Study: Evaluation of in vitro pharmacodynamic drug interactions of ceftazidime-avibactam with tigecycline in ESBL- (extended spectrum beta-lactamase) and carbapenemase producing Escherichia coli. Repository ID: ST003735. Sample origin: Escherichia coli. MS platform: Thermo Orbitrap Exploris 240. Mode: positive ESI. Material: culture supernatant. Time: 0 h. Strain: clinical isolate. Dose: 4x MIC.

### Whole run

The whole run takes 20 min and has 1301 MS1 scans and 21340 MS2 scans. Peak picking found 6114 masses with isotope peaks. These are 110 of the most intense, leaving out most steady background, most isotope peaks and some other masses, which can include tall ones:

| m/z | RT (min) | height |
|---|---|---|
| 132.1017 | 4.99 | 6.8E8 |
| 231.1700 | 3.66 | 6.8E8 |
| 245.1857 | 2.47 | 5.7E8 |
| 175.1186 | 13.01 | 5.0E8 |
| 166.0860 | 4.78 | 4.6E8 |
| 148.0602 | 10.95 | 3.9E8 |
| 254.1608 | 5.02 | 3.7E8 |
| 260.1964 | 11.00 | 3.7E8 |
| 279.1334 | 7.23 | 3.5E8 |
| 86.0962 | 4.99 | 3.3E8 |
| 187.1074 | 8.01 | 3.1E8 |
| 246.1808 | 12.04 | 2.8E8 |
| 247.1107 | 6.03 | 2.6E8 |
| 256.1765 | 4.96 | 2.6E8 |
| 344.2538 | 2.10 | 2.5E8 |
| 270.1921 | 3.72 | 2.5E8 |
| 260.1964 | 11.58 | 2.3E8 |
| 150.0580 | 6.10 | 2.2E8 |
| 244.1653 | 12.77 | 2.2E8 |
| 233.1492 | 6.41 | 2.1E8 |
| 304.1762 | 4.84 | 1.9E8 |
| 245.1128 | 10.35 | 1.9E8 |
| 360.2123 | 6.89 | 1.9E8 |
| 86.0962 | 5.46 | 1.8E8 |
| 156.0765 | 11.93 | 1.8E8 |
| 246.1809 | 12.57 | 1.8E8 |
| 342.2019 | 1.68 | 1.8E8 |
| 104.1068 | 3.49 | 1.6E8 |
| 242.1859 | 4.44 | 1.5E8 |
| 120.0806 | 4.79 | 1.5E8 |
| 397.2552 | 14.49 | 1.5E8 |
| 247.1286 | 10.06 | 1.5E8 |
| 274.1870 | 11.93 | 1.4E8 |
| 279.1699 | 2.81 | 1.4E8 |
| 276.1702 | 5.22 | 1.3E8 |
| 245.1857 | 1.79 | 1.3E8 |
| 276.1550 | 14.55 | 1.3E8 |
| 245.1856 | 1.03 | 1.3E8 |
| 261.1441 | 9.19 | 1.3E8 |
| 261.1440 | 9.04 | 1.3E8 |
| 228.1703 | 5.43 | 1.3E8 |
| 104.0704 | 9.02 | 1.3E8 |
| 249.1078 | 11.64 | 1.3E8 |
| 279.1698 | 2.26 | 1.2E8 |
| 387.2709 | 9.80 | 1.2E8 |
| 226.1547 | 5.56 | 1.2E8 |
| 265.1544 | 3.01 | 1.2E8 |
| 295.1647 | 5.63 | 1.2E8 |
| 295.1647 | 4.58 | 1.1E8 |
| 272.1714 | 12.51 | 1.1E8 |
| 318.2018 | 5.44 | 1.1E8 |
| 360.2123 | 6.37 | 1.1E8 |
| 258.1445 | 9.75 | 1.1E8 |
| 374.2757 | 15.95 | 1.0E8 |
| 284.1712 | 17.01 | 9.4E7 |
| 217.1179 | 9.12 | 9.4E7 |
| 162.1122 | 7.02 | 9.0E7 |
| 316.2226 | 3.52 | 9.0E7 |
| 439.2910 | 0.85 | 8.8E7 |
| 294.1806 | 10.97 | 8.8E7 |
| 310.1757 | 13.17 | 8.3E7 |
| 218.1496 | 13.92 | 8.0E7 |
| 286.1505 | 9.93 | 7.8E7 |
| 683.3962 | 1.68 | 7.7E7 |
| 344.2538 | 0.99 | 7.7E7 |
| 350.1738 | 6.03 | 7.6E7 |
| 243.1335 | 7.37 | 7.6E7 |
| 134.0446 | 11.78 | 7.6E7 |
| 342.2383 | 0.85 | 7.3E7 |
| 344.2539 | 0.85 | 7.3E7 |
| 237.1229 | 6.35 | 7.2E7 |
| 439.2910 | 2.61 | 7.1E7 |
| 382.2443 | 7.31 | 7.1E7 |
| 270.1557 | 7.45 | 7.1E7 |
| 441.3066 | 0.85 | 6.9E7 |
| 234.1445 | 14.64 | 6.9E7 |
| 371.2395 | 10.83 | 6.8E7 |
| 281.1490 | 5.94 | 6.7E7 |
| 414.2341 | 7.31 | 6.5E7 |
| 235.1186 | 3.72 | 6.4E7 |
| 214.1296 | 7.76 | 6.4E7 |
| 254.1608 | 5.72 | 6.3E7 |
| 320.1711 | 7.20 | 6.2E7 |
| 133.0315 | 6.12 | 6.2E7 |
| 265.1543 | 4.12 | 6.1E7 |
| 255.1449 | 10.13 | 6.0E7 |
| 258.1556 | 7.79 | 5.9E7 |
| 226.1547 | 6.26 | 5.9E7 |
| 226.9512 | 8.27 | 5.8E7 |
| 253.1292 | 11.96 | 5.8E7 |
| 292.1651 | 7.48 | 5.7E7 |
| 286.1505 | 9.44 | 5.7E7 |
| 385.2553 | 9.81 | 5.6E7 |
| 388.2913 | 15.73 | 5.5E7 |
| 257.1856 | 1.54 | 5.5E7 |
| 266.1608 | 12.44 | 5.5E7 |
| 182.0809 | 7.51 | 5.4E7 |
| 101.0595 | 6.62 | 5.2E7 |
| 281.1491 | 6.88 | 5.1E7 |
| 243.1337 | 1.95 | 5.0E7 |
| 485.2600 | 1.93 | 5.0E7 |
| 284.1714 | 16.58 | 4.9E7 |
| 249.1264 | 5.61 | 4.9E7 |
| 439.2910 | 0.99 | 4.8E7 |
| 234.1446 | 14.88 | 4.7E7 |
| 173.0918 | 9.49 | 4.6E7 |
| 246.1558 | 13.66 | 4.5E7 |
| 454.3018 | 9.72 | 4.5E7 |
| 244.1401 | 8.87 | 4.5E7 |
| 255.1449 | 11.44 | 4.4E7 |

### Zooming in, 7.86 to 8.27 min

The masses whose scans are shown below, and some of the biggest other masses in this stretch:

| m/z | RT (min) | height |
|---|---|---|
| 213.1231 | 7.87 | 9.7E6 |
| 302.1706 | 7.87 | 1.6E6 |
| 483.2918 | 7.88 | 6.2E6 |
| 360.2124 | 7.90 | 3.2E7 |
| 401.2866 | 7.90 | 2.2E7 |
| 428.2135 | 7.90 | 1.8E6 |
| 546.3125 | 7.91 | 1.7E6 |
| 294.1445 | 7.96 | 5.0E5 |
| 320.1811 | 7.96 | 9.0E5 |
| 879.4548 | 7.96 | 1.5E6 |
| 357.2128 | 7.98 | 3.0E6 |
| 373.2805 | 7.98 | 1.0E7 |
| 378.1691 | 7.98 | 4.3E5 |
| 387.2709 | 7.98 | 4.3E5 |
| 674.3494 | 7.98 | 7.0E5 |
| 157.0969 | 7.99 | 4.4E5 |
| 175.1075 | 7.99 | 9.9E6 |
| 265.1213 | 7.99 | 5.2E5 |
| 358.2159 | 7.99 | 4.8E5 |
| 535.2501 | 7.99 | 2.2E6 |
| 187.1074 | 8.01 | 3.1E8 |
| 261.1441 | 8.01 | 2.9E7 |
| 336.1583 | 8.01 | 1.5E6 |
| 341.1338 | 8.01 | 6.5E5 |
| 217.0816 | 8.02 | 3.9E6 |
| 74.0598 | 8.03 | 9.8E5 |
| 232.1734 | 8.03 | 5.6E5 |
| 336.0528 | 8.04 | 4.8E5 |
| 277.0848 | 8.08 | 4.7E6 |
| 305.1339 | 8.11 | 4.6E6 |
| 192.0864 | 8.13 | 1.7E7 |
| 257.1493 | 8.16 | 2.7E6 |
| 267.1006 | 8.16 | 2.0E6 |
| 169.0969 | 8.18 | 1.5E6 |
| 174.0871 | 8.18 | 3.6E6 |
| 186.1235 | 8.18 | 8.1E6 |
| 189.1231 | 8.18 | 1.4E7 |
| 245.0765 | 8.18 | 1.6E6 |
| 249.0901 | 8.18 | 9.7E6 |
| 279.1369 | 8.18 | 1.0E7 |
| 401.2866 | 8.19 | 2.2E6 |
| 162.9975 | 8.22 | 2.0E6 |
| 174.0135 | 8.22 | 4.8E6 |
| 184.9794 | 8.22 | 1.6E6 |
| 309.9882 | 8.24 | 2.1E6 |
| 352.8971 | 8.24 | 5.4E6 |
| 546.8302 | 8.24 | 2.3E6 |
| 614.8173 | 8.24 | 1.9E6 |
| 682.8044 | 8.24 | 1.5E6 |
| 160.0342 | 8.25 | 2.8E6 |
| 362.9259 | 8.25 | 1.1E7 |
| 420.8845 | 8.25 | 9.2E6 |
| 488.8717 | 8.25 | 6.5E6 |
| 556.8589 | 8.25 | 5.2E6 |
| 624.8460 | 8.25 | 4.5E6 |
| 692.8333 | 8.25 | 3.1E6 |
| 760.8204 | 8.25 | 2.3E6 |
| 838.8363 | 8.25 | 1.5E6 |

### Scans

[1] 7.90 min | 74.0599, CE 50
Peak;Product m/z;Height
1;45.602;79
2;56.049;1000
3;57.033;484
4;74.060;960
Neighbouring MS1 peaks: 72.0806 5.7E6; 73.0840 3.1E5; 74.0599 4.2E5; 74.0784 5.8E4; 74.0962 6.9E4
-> Ion C3H8NO+, likely [M+H]+ of C3H7NO; structure open.
Ranked candidates for C3H7NO [M+H]+:
Aminoacetone, CC(=O)CN, p=39%
Propanamide, CCC(N)=O, p=9%
2-aminoprop-2-en-1-ol, C=C(N)CO, p=3%
something else, p=49%
Peaks:
56.049 C3H6N+ (H2O lost)
57.033 C3H5O+ (NH3 lost)
74.060 precursor

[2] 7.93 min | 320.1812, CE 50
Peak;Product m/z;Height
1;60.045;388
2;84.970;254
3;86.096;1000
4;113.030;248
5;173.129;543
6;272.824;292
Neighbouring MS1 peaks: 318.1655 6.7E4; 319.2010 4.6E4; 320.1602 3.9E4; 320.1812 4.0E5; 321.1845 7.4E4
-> Ion C13H26N3O6+, likely [M+H]+ of C13H25N3O6; structure open.
Ranked candidates for C13H25N3O6 [M+H]+:
Ser-Leu-Thr, CC(C)CC(NC(=O)C(N)CO)C(=O)NC(C(=O)O)C(C)O, p=12%
Ser-Ile-Thr, CCC(C)C(NC(=O)C(N)CO)C(=O)NC(C(=O)O)C(C)O, p=4%
something else, p=84%
Peaks:
60.045 C2H6NO+
86.096 C5H12N+
173.129 C8H17N2O2+

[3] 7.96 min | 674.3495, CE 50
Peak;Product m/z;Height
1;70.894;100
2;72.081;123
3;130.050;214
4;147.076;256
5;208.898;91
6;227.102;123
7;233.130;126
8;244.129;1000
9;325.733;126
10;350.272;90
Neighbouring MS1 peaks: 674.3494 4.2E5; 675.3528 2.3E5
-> Tentatively CC(N)C(=O)NC(C(=O)N1CCCC1C(=O)NC(Cc1ccc(O)cc1)C(=O)N1CCCC1C(=O)NC(CCC(N)=O)C(=O)O)C(C)C or a related isomer (C32H47N7O9, [M+H]+).
Ranked candidates for C32H47N7O9 [M+H]+:
CC(N)C(=O)NC(C(=O)N1CCCC1C(=O)NC(Cc1ccc(O)cc1)C(=O)N1CCCC1C(=O)NC(CCC(N)=O)C(=O)O)C(C)C, p=30%
something else, p=70%
Peaks:
72.081 C4H10N+
130.050 C5H8NO3+
147.076 C5H11N2O3+
227.102 C10H15N2O4+

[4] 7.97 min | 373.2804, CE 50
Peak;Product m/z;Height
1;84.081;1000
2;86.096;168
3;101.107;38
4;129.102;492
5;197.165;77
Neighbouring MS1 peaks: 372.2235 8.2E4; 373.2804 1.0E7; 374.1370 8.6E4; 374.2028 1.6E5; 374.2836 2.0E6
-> Tentatively Leu-Lys-Leu, CC(C)CC(N)C(=O)NC(CCCCN)C(=O)NC(CC(C)C)C(=O)O or a related isomer (C18H36N4O4, [M+H]+). Likely class: Polypeptides.
Peaks:
84.081 C5H10N+
86.096 C5H12N+
129.102 C6H13N2O+
197.165 C11H21N2O+

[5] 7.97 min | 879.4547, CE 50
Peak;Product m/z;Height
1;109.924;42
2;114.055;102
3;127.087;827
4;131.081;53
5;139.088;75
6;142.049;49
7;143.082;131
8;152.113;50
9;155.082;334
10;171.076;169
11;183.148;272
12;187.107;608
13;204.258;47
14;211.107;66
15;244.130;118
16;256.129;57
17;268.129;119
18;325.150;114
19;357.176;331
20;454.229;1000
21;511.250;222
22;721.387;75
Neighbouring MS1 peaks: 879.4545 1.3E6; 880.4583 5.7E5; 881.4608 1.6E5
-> Ion formula probably C39H63N10O13+.
Peaks:
114.055 C5H8NO2+
127.087 C6H11N2O+
131.081 C5H11N2O2+
142.049 C6H8NO3+
143.082 C6H11N2O2+
155.082 C7H11N2O2+
171.076 C7H11N2O3+
183.148 C10H19N2O+
187.107 C8H15N2O3+
211.107 C10H15N2O3+
244.130 C11H14N7+
256.129 C11H18N3O4+
268.129 C12H18N3O4+
325.150 C14H21N4O5+
721.387 C33H53N8O10+

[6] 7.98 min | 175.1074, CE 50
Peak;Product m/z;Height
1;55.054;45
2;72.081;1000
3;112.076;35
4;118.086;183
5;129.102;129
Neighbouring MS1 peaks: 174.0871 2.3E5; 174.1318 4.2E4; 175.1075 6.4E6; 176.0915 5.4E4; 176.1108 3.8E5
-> Tentatively Gly-Val, CC(C)C(NC(=O)CN)C(=O)O or a related isomer (C7H14N2O3, [M+H]+). Likely class: Carboxylic acids and derivatives.
Peaks:
55.054 C4H7+
72.081 C4H10N+
118.086 C5H12NO2+ (C2H3NO lost)
129.102 C6H13N2O+ (CH2O2 lost)

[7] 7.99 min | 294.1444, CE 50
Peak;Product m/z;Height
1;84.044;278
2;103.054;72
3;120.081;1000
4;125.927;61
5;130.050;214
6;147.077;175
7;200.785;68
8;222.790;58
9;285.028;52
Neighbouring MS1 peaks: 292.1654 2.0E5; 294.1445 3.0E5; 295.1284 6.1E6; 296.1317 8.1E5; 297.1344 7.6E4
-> Ion C14H20N3O4+, likely [M+H]+ of C14H19N3O4; structure open. Likely class: Carboxylic acids and derivatives.
Ranked candidates for C14H19N3O4 [M+H]+:
Phe-Gln, NC(=O)CCC(NC(=O)C(N)Cc1ccccc1)C(=O)O, p=35%
something else, p=65%
Peaks:
84.044 C4H6NO+
103.054 C8H7+
120.081 C8H10N+
130.050 C5H8NO3+
147.077 C5H11N2O3+

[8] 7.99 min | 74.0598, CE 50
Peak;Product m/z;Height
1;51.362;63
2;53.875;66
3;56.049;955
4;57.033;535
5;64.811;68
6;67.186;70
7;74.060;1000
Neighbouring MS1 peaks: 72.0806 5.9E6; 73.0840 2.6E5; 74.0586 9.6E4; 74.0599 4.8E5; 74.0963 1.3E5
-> Ion C3H8NO+, likely [M+H]+ of C3H7NO; structure open.
Ranked candidates for C3H7NO [M+H]+:
Aminoacetone, CC(=O)CN, p=39%
Propanamide, CCC(N)=O, p=9%
2-aminoprop-2-en-1-ol, C=C(N)CO, p=3%
something else, p=49%
Peaks:
56.049 C3H6N+ (H2O lost)
57.033 C3H5O+ (NH3 lost)
74.060 precursor

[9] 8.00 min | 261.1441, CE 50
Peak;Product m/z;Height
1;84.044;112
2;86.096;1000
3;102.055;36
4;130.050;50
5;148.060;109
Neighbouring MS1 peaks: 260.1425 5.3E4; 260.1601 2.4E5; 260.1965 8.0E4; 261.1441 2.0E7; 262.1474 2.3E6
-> Likely Leu-Glu, CC(C)CC(N)C(=O)NC(CCC(=O)O)C(=O)O or a close isomer (C11H20N2O5, [M+H]+).
Peaks:
84.044 C4H6NO+
86.096 C5H12N+
130.050 C5H8NO3+
148.060 C5H10NO4+

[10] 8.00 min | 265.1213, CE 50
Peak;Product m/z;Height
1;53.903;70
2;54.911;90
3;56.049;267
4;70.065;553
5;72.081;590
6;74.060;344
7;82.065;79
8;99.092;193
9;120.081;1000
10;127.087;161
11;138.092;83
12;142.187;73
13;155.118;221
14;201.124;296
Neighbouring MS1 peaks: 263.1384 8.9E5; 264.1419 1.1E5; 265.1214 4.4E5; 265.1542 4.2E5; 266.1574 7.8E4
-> Ion C10H21N2O4S+, likely [M+H]+ of C10H20N2O4S; structure open. Likely class: Carboxylic acids and derivatives.
Ranked candidates for C10H20N2O4S [M+H]+:
CC(C)C(NC(=O)C(N)CCS(C)=O)C(=O)O (in silico), p=15%
CC(C)C(N)C(=O)NC(CC[S+](C)[O-])C(=O)O, p=9%
something else, p=76%
Peaks:
56.049 C3H6N+
70.065 C4H8N+
72.081 C4H10N+
74.060 C3H8NO+
82.065 C5H8N+
99.092 C5H11N2+
120.081 C8H10N+
127.087 C6H11N2O+
138.092 C8H12NO+
155.118 C8H15N2O+
201.124 C9H17N2O3+ (CH4OS lost)

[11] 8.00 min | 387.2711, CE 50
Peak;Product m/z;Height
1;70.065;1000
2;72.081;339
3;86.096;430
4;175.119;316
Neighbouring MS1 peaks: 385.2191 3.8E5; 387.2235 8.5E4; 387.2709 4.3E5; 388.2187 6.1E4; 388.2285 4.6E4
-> Ion C17H35N6O4+, likely [M+H]+ of C17H34N6O4; structure open.
Peaks:
70.065 C4H8N+
72.081 C4H10N+
86.096 C5H12N+
175.119 C6H15N4O2+

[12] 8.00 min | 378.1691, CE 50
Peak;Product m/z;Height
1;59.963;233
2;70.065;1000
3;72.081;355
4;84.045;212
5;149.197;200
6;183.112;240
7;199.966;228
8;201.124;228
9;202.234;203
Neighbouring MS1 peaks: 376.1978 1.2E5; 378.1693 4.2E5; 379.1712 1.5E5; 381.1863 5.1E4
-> Tentatively Glu-Val-Met, CSCCC(NC(=O)C(NC(=O)C(N)CCC(=O)O)C(C)C)C(=O)O or a related isomer (C15H27N3O6S, [M+H]+). This scan alone may not settle the call.
Peaks:
70.065 C4H8N+
72.081 C4H10N+
84.045 C4H6NO+
183.112 C9H15N2O2+

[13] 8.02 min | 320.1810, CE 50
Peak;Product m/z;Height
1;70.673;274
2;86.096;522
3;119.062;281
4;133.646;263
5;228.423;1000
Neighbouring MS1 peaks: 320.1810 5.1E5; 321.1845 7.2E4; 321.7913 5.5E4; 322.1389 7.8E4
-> Ion formula C13H26N3O6+; adduct and structure open. This scan alone may not settle the call. Much of the strong signal is not assigned to this ion.

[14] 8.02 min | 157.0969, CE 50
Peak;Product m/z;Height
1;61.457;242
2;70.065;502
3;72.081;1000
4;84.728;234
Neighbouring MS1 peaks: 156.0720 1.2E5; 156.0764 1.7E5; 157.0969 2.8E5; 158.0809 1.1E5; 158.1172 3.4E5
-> Ion C7H13N2O2+, likely [M+H]+ of C7H12N2O2; structure open.
Peaks:
70.065 C4H8N+ (C3H5NO2 lost)
72.081 C4H10N+ (C3H3NO2 lost)

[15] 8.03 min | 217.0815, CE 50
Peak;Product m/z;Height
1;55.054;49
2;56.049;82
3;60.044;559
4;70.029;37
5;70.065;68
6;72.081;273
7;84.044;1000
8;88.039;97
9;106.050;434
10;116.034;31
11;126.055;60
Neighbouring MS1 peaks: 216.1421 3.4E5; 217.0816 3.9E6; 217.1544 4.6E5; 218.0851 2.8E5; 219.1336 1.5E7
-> Tentatively O=C1CCC(C(=O)NC(CO)C(=O)O)N1 or a related isomer (C8H12N2O5, [M+H]+). Likely class: Carboxylic acids and derivatives.
Ranked candidates:
O=C1CCC(C(=O)NC(CO)C(=O)O)N1 as [M+H]+, p=35%
H-glu-ser-oh, NC(CCC(=O)O)C(=O)NC(CO)C(=O)O as [M+H-H2O]+, p=9%
something else, p=56%
Peaks:
55.054 C4H7+
56.049 C3H6N+
60.044 C2H6NO+
70.065 C4H8N+
72.081 C4H10N+
84.044 C4H6NO+
88.039 C3H6NO2+
106.050 C3H8NO3+
126.055 C6H8NO2+ (C2H5NO3 lost)

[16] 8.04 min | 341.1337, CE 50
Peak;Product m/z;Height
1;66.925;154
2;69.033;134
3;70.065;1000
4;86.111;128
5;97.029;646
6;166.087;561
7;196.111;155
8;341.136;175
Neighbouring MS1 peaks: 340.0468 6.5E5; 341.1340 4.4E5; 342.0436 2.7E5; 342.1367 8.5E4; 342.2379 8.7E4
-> Ion C15H21N2O7+, likely [M+H]+ of C15H20N2O7; structure open. Likely class: Carboxylic acids and derivatives.
Peaks:
69.033 C4H5O+
70.065 C4H8N+
97.029 C5H5O2+
166.087 C9H12NO2+
196.111 C14H14N+
341.136 precursor

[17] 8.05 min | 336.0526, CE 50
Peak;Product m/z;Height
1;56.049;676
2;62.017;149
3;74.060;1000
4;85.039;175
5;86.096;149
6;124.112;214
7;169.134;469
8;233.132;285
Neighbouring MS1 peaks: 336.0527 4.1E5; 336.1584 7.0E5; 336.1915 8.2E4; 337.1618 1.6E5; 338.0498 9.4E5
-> Small ions: 124.112 C8H14N+, 86.096 C5H12N+, 85.039 C3H5N2O+, 74.060 C3H8NO+, 56.049 C3H6N+. The spectrum may be mixed.

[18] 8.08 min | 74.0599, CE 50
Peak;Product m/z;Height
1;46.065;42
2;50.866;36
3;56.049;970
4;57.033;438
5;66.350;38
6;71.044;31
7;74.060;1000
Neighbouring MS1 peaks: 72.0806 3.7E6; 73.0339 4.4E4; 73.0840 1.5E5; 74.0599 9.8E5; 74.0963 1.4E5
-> Ion C3H8NO+, likely [M+H]+ of C3H7NO; structure open.
Ranked candidates for C3H7NO [M+H]+:
Aminoacetone, CC(=O)CN, p=39%
Propanamide, CCC(N)=O, p=9%
2-aminoprop-2-en-1-ol, C=C(N)CO, p=3%
something else, p=49%
Peaks:
46.065 C2H8N+ (CO lost)
56.049 C3H6N+ (H2O lost)
57.033 C3H5O+ (NH3 lost)
74.060 precursor

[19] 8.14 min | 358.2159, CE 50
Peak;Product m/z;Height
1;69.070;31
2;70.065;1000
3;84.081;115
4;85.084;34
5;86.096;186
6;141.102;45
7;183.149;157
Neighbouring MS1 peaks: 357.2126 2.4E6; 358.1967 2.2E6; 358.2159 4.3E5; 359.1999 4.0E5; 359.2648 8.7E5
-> Ion formula C16H29N4O5+; adduct and structure open. What was isolated is the M+1 isotope of that ion. The spectrum may be mixed.

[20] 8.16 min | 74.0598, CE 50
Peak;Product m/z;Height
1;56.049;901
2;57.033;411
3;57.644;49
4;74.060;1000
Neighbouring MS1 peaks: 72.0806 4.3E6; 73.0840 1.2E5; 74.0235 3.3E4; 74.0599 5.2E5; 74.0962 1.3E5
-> Ion C3H8NO+, likely [M+H]+ of C3H7NO; structure open.
Ranked candidates for C3H7NO [M+H]+:
Aminoacetone, CC(=O)CN, p=39%
Propanamide, CCC(N)=O, p=9%
2-aminoprop-2-en-1-ol, C=C(N)CO, p=3%
something else, p=49%
Peaks:
56.049 C3H6N+ (H2O lost)
57.033 C3H5O+ (NH3 lost)
74.060 precursor

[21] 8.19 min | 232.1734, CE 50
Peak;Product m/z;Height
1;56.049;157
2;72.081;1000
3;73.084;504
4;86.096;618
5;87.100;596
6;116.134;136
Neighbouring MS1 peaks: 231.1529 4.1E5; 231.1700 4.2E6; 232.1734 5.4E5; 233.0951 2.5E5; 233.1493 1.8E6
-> Tentatively ValylIsoleucine, CCC(C)C(NC(=O)C(N)C(C)C)C(=O)O or a related isomer (C11H22N2O3, [M+H]+). What was isolated is the M+1 isotope of that ion.

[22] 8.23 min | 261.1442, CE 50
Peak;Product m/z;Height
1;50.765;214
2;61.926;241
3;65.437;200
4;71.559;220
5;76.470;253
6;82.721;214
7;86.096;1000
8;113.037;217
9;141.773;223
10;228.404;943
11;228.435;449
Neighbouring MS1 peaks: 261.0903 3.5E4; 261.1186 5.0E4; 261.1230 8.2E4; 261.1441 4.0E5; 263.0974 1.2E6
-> Ion formula probably C11H21N2O5+. Much of the strong signal is not assigned to this ion.

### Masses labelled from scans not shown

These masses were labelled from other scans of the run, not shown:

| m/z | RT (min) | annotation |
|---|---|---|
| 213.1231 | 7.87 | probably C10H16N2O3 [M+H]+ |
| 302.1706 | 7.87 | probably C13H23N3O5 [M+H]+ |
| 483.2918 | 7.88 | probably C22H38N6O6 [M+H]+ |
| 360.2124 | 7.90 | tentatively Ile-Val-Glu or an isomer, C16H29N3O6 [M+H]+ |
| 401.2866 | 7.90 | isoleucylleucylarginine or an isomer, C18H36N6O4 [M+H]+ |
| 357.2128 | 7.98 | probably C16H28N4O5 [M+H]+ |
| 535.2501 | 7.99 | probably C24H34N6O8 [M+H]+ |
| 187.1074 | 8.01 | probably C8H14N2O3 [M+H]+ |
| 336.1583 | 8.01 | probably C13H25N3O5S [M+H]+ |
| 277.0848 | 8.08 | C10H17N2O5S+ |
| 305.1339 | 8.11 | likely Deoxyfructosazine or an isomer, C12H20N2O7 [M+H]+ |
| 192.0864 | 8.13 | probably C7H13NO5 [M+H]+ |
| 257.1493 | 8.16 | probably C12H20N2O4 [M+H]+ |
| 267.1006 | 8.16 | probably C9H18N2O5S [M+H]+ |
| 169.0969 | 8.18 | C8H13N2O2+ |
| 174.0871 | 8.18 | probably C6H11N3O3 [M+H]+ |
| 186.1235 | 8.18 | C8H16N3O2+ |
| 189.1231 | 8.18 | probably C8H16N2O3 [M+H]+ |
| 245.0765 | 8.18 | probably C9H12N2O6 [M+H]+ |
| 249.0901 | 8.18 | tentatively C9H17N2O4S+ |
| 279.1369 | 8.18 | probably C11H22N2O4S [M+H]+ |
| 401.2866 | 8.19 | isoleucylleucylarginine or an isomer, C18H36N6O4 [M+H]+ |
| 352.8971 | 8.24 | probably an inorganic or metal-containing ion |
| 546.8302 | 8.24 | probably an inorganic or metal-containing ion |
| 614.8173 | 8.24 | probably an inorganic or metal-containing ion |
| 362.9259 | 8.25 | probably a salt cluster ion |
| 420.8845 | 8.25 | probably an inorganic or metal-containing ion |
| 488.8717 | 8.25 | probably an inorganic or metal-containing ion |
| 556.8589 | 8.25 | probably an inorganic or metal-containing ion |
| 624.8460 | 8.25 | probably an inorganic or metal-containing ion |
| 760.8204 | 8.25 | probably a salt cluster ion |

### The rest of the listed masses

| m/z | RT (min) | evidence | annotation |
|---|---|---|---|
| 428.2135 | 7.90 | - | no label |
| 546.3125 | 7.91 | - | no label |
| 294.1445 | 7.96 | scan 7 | probably C14H19N3O4 [M+H]+ |
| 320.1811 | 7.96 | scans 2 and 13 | probably C13H25N3O6 [M+H]+ |
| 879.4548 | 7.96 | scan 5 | tentatively C39H63N10O13+ |
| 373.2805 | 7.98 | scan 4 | tentatively Leu-Lys-Leu or an isomer, C18H36N4O4 [M+H]+ |
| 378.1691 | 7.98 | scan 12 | tentatively Glu-Val-Met or an isomer, C15H27N3O6S [M+H]+ |
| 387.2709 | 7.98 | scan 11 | probably C17H34N6O4 [M+H]+ |
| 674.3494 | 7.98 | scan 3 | tentatively CC(N)C(=O)NC(C(=O)N1CCCC1C(=O)NC(Cc1ccc(O)cc1)C(=O)N1CCCC1C(=O)NC(CCC(N)=O)C(=O)O)C(C)C or an isomer, C32H47N7O9 [M+H]+ |
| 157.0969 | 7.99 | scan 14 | probably C7H12N2O2 [M+H]+ |
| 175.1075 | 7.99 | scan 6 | tentatively Gly-Val or an isomer, C7H14N2O3 [M+H]+ |
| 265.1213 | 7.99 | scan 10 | probably C10H20N2O4S [M+H]+ |
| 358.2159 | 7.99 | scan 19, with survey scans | probably an isotope peak of 357.2128 |
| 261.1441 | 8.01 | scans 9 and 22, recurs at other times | likely Leu-Glu or an isomer, C11H20N2O5 [M+H]+ (perhaps background, or a peak's tail) |
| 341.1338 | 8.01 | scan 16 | probably C15H20N2O7 [M+H]+ |
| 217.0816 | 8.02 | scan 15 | tentatively O=C1CCC(C(=O)NC(CO)C(=O)O)N1 or an isomer, C8H12N2O5 [M+H]+ |
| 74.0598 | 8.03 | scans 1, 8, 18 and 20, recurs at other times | probably C3H7NO [M+H]+ (perhaps background, or a peak's tail) |
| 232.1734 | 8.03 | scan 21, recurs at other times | perhaps an isotope peak of C11H23N2O3+ (perhaps background, or a peak's tail) |
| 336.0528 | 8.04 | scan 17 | no label |
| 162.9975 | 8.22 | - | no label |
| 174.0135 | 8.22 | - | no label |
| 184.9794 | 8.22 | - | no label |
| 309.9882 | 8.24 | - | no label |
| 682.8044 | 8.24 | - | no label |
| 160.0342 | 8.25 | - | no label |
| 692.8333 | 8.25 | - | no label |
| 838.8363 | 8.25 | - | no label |